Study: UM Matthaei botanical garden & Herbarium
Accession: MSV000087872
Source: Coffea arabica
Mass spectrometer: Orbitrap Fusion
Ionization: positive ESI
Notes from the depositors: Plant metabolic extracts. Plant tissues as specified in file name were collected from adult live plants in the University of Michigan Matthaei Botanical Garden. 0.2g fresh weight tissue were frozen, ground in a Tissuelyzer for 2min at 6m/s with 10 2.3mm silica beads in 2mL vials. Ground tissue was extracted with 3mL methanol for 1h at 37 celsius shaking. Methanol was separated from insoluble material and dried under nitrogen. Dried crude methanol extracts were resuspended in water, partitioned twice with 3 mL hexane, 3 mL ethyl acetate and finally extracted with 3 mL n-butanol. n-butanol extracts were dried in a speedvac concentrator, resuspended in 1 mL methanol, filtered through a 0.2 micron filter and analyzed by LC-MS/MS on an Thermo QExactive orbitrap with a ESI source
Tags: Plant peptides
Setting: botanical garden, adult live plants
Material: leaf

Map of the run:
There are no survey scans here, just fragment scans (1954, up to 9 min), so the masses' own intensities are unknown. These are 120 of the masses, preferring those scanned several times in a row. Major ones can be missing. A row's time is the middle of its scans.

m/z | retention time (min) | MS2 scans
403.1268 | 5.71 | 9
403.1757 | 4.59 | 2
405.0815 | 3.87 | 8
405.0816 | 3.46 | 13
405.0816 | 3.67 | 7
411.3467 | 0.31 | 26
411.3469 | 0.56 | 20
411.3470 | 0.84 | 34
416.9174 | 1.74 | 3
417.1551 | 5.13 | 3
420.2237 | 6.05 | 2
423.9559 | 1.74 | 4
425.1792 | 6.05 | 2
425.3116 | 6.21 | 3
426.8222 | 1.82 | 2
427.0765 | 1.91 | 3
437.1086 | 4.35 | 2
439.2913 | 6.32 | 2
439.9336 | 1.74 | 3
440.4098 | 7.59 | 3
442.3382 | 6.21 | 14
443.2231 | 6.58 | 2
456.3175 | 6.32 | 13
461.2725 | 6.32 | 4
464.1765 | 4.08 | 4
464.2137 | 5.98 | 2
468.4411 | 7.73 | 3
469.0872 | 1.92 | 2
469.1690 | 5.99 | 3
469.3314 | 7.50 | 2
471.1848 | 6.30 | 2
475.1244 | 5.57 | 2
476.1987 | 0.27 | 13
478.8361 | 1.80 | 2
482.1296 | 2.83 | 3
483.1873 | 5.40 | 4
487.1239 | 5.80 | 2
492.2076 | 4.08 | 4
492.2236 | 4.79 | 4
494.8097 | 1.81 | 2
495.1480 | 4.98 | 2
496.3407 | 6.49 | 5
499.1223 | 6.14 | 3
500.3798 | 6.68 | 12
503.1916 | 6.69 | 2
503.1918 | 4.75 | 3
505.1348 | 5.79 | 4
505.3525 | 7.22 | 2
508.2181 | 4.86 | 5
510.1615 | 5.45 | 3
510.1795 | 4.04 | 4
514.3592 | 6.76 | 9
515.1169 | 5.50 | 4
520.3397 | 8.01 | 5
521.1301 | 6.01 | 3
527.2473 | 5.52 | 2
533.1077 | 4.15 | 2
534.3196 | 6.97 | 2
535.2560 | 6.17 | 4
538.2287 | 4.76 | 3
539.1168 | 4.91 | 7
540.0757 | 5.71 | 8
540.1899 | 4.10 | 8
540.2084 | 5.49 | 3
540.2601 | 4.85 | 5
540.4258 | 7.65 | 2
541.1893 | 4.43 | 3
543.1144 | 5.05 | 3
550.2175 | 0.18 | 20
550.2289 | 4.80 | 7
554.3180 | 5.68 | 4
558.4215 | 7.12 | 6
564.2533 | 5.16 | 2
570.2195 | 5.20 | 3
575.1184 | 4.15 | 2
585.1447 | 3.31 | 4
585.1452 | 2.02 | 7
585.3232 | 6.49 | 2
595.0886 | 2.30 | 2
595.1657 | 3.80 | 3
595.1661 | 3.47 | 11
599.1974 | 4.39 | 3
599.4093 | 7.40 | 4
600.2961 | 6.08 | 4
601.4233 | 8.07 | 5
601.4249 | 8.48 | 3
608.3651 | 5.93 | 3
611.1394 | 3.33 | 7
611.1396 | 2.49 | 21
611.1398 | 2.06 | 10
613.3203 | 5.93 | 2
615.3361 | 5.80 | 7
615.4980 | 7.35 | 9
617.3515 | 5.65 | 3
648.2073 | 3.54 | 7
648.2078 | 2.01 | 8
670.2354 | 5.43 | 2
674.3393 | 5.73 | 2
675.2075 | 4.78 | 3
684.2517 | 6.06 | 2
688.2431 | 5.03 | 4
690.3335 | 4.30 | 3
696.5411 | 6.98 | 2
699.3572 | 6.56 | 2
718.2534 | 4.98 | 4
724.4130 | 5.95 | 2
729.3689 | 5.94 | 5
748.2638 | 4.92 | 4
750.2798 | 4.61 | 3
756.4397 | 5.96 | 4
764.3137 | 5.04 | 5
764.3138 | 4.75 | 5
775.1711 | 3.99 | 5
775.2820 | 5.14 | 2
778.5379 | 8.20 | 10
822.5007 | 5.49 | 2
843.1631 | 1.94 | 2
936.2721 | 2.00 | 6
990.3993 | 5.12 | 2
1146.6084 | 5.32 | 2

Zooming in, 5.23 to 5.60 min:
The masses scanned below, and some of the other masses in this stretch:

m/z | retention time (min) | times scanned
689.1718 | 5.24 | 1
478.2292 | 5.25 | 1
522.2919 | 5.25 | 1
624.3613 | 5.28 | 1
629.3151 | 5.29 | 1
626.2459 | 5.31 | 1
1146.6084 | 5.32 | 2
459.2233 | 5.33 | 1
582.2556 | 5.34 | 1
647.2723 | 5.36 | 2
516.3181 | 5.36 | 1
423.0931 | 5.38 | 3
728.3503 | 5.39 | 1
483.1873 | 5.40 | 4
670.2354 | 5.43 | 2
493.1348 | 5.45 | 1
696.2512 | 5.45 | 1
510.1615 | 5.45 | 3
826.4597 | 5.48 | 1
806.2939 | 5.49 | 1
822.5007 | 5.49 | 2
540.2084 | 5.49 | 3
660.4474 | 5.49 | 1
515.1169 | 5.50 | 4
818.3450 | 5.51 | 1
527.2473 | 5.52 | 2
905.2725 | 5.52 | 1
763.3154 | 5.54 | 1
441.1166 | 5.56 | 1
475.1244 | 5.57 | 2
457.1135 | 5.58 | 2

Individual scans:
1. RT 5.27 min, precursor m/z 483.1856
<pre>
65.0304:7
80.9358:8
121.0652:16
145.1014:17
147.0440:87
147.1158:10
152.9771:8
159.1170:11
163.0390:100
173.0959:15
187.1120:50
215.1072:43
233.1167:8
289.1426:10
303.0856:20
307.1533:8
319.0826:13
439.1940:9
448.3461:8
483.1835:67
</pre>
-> Ion C21H32NaO11+, likely [M+Na]+ of C21H32O11; structure open. A better scan would help confirm this. Estimated probability 0.76.
Annotated peaks: 121.0652 C8H9O+ | 145.1014 C11H13+ | 147.0440 C9H7O2+ | 159.1170 C12H15+ | 163.0390 C9H7O3+ | 173.0959 C12H13O+ | 187.1120 C13H15O+ | 215.1072 C14H15O2+ | 233.1167 C14H17O3+ | 289.1426 C17H21O4+ | 307.1533 C17H23O5+ loss of C4H9NaO6 | 439.1940 C20H32NaO9+ loss of CO2 | 483.1835 C21H32NaO11+ precursor

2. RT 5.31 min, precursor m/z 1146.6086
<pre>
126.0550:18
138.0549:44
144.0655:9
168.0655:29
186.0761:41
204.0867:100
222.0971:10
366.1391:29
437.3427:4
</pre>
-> Best ion formula, uncertain: C56H92NO23+. This ion alone may not settle the call. Estimated probability 0.80.
Annotated peaks: 126.0550 C6H8NO2+ | 138.0549 C7H8NO2+ | 144.0655 C6H10NO3+ | 168.0655 C8H10NO3+ | 186.0761 C8H12NO4+ | 204.0867 C8H14NO5+ | 222.0971 C8H16NO6+ | 366.1391 C14H24NO10+ | 437.3427 C30H45O2+

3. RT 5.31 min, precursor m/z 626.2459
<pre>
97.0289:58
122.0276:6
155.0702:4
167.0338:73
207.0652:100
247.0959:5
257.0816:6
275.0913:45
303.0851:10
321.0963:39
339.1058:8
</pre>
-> Best ion formula, uncertain: C29H40NO14+. A better scan would help confirm this. Estimated probability 0.74.
Candidates for C29H36O14 [M+NH4]+, with the chance of each: COc1cc2ccc3c(OC)c(OC4OC(COC5OC(C)C(O)C(O)C5O)C(O)C(O)C4O)ccc3c2c(OC)c1O, p=0.22 | something else, p=0.78
Annotated peaks: 97.0289 C5H5O2+ | 155.0702 C8H11O3+ | 167.0338 C8H7O4+ | 207.0652 C11H11O4+ | 247.0959 C14H15O4+ | 257.0816 C15H13O4+ | 275.0913 C15H15O5+ | 321.0963 C16H17O7+

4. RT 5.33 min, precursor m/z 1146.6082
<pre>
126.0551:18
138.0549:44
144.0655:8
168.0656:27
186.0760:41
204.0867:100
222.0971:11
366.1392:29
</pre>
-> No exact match. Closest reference: a known compound, CC(O)=NC1C(OC2CCC3(C)C(CCC4(C)C3CC=C3C5CC(C)(C)CCC5(C(=O)O)C(OC5OC(CO)C(O)C(O)C5O)CC34C)C2(C)C)OC(COC2OC(C)C(O)C(O)C2OC2OCC(O)C(O)C2O)C(O)C1O ([M+H]+ 1116.5949), shifted by +30.0106 (+CH2O). Formula C56H91NO23, [M+H]+. The formula is firmer than the structure.
Annotated peaks: 126.0551 C6H8NO2+ | 138.0549 C7H8NO2+ | 144.0655 C6H10NO3+ | 168.0656 C8H10NO3+ | 186.0760 C8H12NO4+ | 204.0867 C8H14NO5+ | 222.0971 C8H16NO6+

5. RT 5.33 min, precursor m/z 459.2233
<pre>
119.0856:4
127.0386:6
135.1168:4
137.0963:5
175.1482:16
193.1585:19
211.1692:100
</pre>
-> The ion is C22H35O10+. Estimated probability 1.00.
Annotated peaks: 119.0856 C9H11+ | 127.0386 C6H7O3+ | 135.1168 C10H15+ | 137.0963 C9H13O+ | 175.1482 C13H19+ | 193.1585 C13H21O+ | 211.1692 C13H23O2+

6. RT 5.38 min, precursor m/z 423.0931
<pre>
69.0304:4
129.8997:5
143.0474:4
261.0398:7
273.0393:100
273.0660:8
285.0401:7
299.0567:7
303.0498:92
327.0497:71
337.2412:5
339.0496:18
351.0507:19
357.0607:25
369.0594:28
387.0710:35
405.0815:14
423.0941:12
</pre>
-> Putatively Mangiferin (C19H18O11, [M+H]+): OCC1OC(c2c(O)cc3oc4cc(O)c(O)cc4c(=O)c3c2O)C(O)C(O)C1O.
Annotated peaks: 261.0398 C13H9O6+ (*c1c(O)cc2oc3cc(O)c(O)cc3c(=O)c2c1O) | 273.0393 C14H9O6+ loss of C5H10O5 | 285.0401 C15H9O6+ loss of C4H10O5 | 303.0498 C15H11O7+ loss of C4H8O4 | 327.0497 C17H11O7+ | 339.0496 C18H11O7+ | 351.0507 C19H11O7+ | 357.0607 C18H13O8+ | 369.0594 C19H13O8+ loss of 3 H2O | 387.0710 C19H15O9+ loss of 2 H2O | 405.0815 C19H17O10+ loss of H2O | 423.0941 C19H19O11+ precursor

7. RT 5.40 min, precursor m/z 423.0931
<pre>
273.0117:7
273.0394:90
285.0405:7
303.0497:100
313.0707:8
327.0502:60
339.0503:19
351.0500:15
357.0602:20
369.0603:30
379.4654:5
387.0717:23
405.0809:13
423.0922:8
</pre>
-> [M+H]+, C19H18O11, O=c1c2cc(O)c(O)cc2oc2cc(O)c(C3OC(CO)C(O)C(O)C3O)c(O)c12, Mangiferin [level 2].
Annotated peaks: 273.0394 C14H9O6+ loss of C5H10O5 | 285.0405 C15H9O6+ loss of C4H10O5 | 303.0497 C15H11O7+ loss of C4H8O4 | 313.0707 C17H13O6+ loss of C2H6O5 | 327.0502 C17H11O7+ | 339.0503 C18H11O7+ | 351.0500 C19H11O7+ | 357.0602 C18H13O8+ | 369.0603 C19H13O8+ loss of 3 H2O | 387.0717 C19H15O9+ loss of 2 H2O | 405.0809 C19H17O10+ loss of H2O | 423.0922 C19H19O11+ precursor

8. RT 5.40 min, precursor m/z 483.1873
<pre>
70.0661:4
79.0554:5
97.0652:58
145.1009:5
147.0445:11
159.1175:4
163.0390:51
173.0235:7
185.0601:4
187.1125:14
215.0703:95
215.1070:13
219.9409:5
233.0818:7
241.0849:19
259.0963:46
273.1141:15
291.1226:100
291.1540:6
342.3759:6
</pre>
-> Ion C23H31O11+, likely [M+H]+ of C23H30O11; structure open. Estimated probability 0.70.
Annotated peaks: 97.0652 C6H9O+ | 145.1009 C11H13+ | 147.0445 C9H7O2+ | 159.1175 C12H15+ | 163.0390 C9H7O3+ | 185.0601 C12H9O2+ | 187.1125 C13H15O+ | 215.0703 C13H11O3+ | 215.1070 C14H15O2+ | 233.0818 C13H13O4+ | 259.0963 C15H15O4+ | 291.1226 C16H19O5+ loss of C7H12O6

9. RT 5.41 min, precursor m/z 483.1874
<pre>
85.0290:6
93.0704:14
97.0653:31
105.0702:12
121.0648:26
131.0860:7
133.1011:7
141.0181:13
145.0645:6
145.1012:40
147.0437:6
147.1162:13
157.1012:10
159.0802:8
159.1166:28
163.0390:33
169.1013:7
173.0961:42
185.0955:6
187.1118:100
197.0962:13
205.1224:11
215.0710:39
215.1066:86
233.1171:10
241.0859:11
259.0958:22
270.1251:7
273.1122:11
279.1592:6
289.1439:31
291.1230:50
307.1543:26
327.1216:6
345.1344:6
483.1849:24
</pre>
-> Best ion formula, uncertain: C23H31O11+. A better scan would help confirm this. Estimated probability 0.81.
Annotated peaks: 85.0290 C4H5O2+ | 93.0704 C7H9+ | 97.0653 C6H9O+ | 105.0702 C8H9+ | 121.0648 C8H9O+ | 131.0860 C10H11+ | 133.1011 C10H13+ | 141.0181 C6H5O4+ | 145.0645 C10H9O+ | 145.1012 C11H13+ | 147.0437 C9H7O2+ | 147.1162 C11H15+ | 157.1012 C12H13+ | 159.0802 C11H11O+ | 159.1166 C12H15+ | 163.0390 C9H7O3+ | 169.1013 C13H13+ | 173.0961 C12H13O+ | 185.0955 C13H13O+ | 187.1118 C13H15O+ | 197.0962 C14H13O+ | 205.1224 C13H17O2+ | 215.0710 C13H11O3+ | 215.1066 C14H15O2+ | 233.1171 C14H17O3+ | 241.0859 C15H13O3+ | 259.0958 C15H15O4+ | 273.1122 C16H17O4+ | 279.1592 C16H23O4+ | 289.1439 C17H21O4+ loss of C6H10O7 | 291.1230 C16H19O5+ loss of C7H12O6 | 307.1543 C17H23O5+ loss of C6H8O6 | 345.1344 C19H21O6+ loss of C4H10O5 | 483.1849 C23H31O11+ precursor

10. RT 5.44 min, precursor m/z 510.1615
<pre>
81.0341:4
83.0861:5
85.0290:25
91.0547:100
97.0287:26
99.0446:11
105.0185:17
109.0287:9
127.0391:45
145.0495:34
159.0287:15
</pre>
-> Ion C23H28NO12+, likely [M+NH4]+ of C23H24O12; structure open. Estimated probability 1.00.
Annotated peaks: 81.0341 C5H5O+ | 83.0861 C6H11+ | 85.0290 C4H5O2+ | 91.0547 C7H7+ | 97.0287 C5H5O2+ | 99.0446 C5H7O2+ | 105.0185 C3H5O4+ | 109.0287 C6H5O2+ | 127.0391 C6H7O3+ | 145.0495 C6H9O4+ | 159.0287 C6H7O5+

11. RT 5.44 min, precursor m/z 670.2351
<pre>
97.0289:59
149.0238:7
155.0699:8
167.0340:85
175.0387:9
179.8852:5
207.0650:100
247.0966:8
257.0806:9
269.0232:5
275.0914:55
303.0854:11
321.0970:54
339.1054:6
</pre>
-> Ion C30H40NO16+, likely [M+NH4]+ of C30H36O16; structure open. Estimated probability 0.99.
Annotated peaks: 97.0289 C5H5O2+ | 149.0238 C8H5O3+ | 155.0699 C8H11O3+ | 167.0340 C8H7O4+ | 175.0387 C10H7O3+ | 207.0650 C11H11O4+ | 247.0966 C14H15O4+ | 257.0806 C15H13O4+ | 275.0914 C15H15O5+ | 303.0854 C16H15O6+ | 321.0970 C16H17O7+

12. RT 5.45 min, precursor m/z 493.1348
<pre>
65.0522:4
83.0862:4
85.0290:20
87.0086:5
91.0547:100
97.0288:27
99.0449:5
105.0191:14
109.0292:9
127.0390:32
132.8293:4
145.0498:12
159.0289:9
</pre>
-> Appears at about the same time as scan 10, and the two masses fit one molecule, C23H24O12, as [M+NH4]+ there and [M+H]+ here. The ion is then C23H25O12+.
Annotated peaks: 83.0862 C6H11+ | 85.0290 C4H5O2+ | 87.0086 C3H3O3+ | 91.0547 C7H7+ | 97.0288 C5H5O2+ | 99.0449 C5H7O2+ | 105.0191 C3H5O4+ | 109.0292 C6H5O2+ | 127.0390 C6H7O3+ | 145.0498 C6H9O4+ | 159.0289 C6H7O5+

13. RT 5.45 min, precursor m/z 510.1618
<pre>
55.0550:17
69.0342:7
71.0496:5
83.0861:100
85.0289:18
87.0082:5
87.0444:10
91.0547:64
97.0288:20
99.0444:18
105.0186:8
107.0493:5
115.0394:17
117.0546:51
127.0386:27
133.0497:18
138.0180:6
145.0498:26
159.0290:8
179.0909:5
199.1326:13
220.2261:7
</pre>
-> Ion C23H28NO12+, likely [M+NH4]+ of C23H24O12; structure open. A better scan would help confirm this. Estimated probability 0.92.
Annotated peaks: 55.0550 C4H7+ | 69.0342 C4H5O+ | 71.0496 C4H7O+ | 83.0861 C6H11+ | 85.0289 C4H5O2+ | 87.0082 C3H3O3+ | 87.0444 C4H7O2+ | 91.0547 C7H7+ | 97.0288 C5H5O2+ | 99.0444 C5H7O2+ | 105.0186 C3H5O4+ | 107.0493 C7H7O+ | 115.0394 C5H7O3+ | 117.0546 C5H9O3+ | 127.0386 C6H7O3+ | 133.0497 C5H9O4+ | 145.0498 C6H9O4+ | 159.0290 C6H7O5+ | 179.0909 C7H15O5+ | 199.1326 C11H19O3+

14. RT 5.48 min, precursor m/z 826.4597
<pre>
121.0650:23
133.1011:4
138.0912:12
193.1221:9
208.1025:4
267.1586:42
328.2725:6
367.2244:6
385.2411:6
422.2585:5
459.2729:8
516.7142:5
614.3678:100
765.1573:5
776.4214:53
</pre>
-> Low-mass fragments fit 138.0912 C8H12NO+, 121.0650 C8H9O+. No confident formula. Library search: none.

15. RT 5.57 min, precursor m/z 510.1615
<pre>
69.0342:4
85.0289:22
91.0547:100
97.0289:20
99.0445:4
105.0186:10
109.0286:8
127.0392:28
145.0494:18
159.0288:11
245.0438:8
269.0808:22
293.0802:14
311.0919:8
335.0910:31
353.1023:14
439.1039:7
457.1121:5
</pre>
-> Ion C23H28NO12+, likely [M+NH4]+ of C23H24O12; structure open. Estimated probability 0.99.
Annotated peaks: 69.0342 C4H5O+ | 85.0289 C4H5O2+ | 91.0547 C7H7+ | 97.0289 C5H5O2+ | 99.0445 C5H7O2+ | 105.0186 C3H5O4+ | 109.0286 C6H5O2+ | 127.0392 C6H7O3+ | 145.0494 C6H9O4+ | 159.0288 C6H7O5+ | 245.0438 C13H9O5+ | 269.0808 C16H13O4+ | 311.0919 C18H15O5+ loss of C5H13NO7 | 335.0910 C20H15O5+ | 353.1023 C20H17O6+ | 439.1039 C23H19O9+ | 457.1121 C23H21O10+ loss of 2 H2O + NH3

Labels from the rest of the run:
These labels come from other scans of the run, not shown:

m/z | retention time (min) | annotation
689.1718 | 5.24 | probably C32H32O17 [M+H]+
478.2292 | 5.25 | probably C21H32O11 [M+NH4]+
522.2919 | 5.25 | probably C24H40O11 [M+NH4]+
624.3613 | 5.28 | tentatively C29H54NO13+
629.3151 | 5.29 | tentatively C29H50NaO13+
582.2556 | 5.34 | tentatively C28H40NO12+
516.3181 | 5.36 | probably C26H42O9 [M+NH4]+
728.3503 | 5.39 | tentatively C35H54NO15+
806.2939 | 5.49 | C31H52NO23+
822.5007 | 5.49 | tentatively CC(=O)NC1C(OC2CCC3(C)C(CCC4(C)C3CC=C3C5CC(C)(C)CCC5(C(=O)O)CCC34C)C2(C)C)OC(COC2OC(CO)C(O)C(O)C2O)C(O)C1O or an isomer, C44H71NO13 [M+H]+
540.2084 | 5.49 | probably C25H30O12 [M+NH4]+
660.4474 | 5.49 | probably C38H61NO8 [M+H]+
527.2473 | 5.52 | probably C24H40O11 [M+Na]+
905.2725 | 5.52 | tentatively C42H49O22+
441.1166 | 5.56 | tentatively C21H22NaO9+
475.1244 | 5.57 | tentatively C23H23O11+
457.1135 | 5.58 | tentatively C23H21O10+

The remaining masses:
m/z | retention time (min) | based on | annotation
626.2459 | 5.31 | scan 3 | tentatively C29H40NO14+
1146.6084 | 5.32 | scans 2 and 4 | probably C56H91NO23 [M+H]+
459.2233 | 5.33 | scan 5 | C22H35O10+
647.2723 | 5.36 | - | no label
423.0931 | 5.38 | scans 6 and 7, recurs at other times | putatively Mangiferin, C19H18O11 [M+H]+ (perhaps background, or a peak's tail)
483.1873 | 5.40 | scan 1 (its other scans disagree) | probably C21H32O11 [M+Na]+
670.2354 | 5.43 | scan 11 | probably C30H36O16 [M+NH4]+
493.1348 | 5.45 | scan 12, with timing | probably [M+H]+ of the molecule that gives 510.1615 (C23H24O12)
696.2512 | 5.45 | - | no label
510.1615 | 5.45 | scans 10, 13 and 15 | probably C23H24O12 [M+NH4]+
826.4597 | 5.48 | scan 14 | no label
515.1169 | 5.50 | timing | probably [M+Na]+ of the molecule that gives 510.1615 (C23H24O12)
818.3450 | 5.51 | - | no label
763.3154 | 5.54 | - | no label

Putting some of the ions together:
- At 5.45 min, 3 masses probably come from one molecule, C23H24O12: 510.1615 [M+NH4]+, 493.1348 [M+H]+ and 515.1169 [M+Na]+.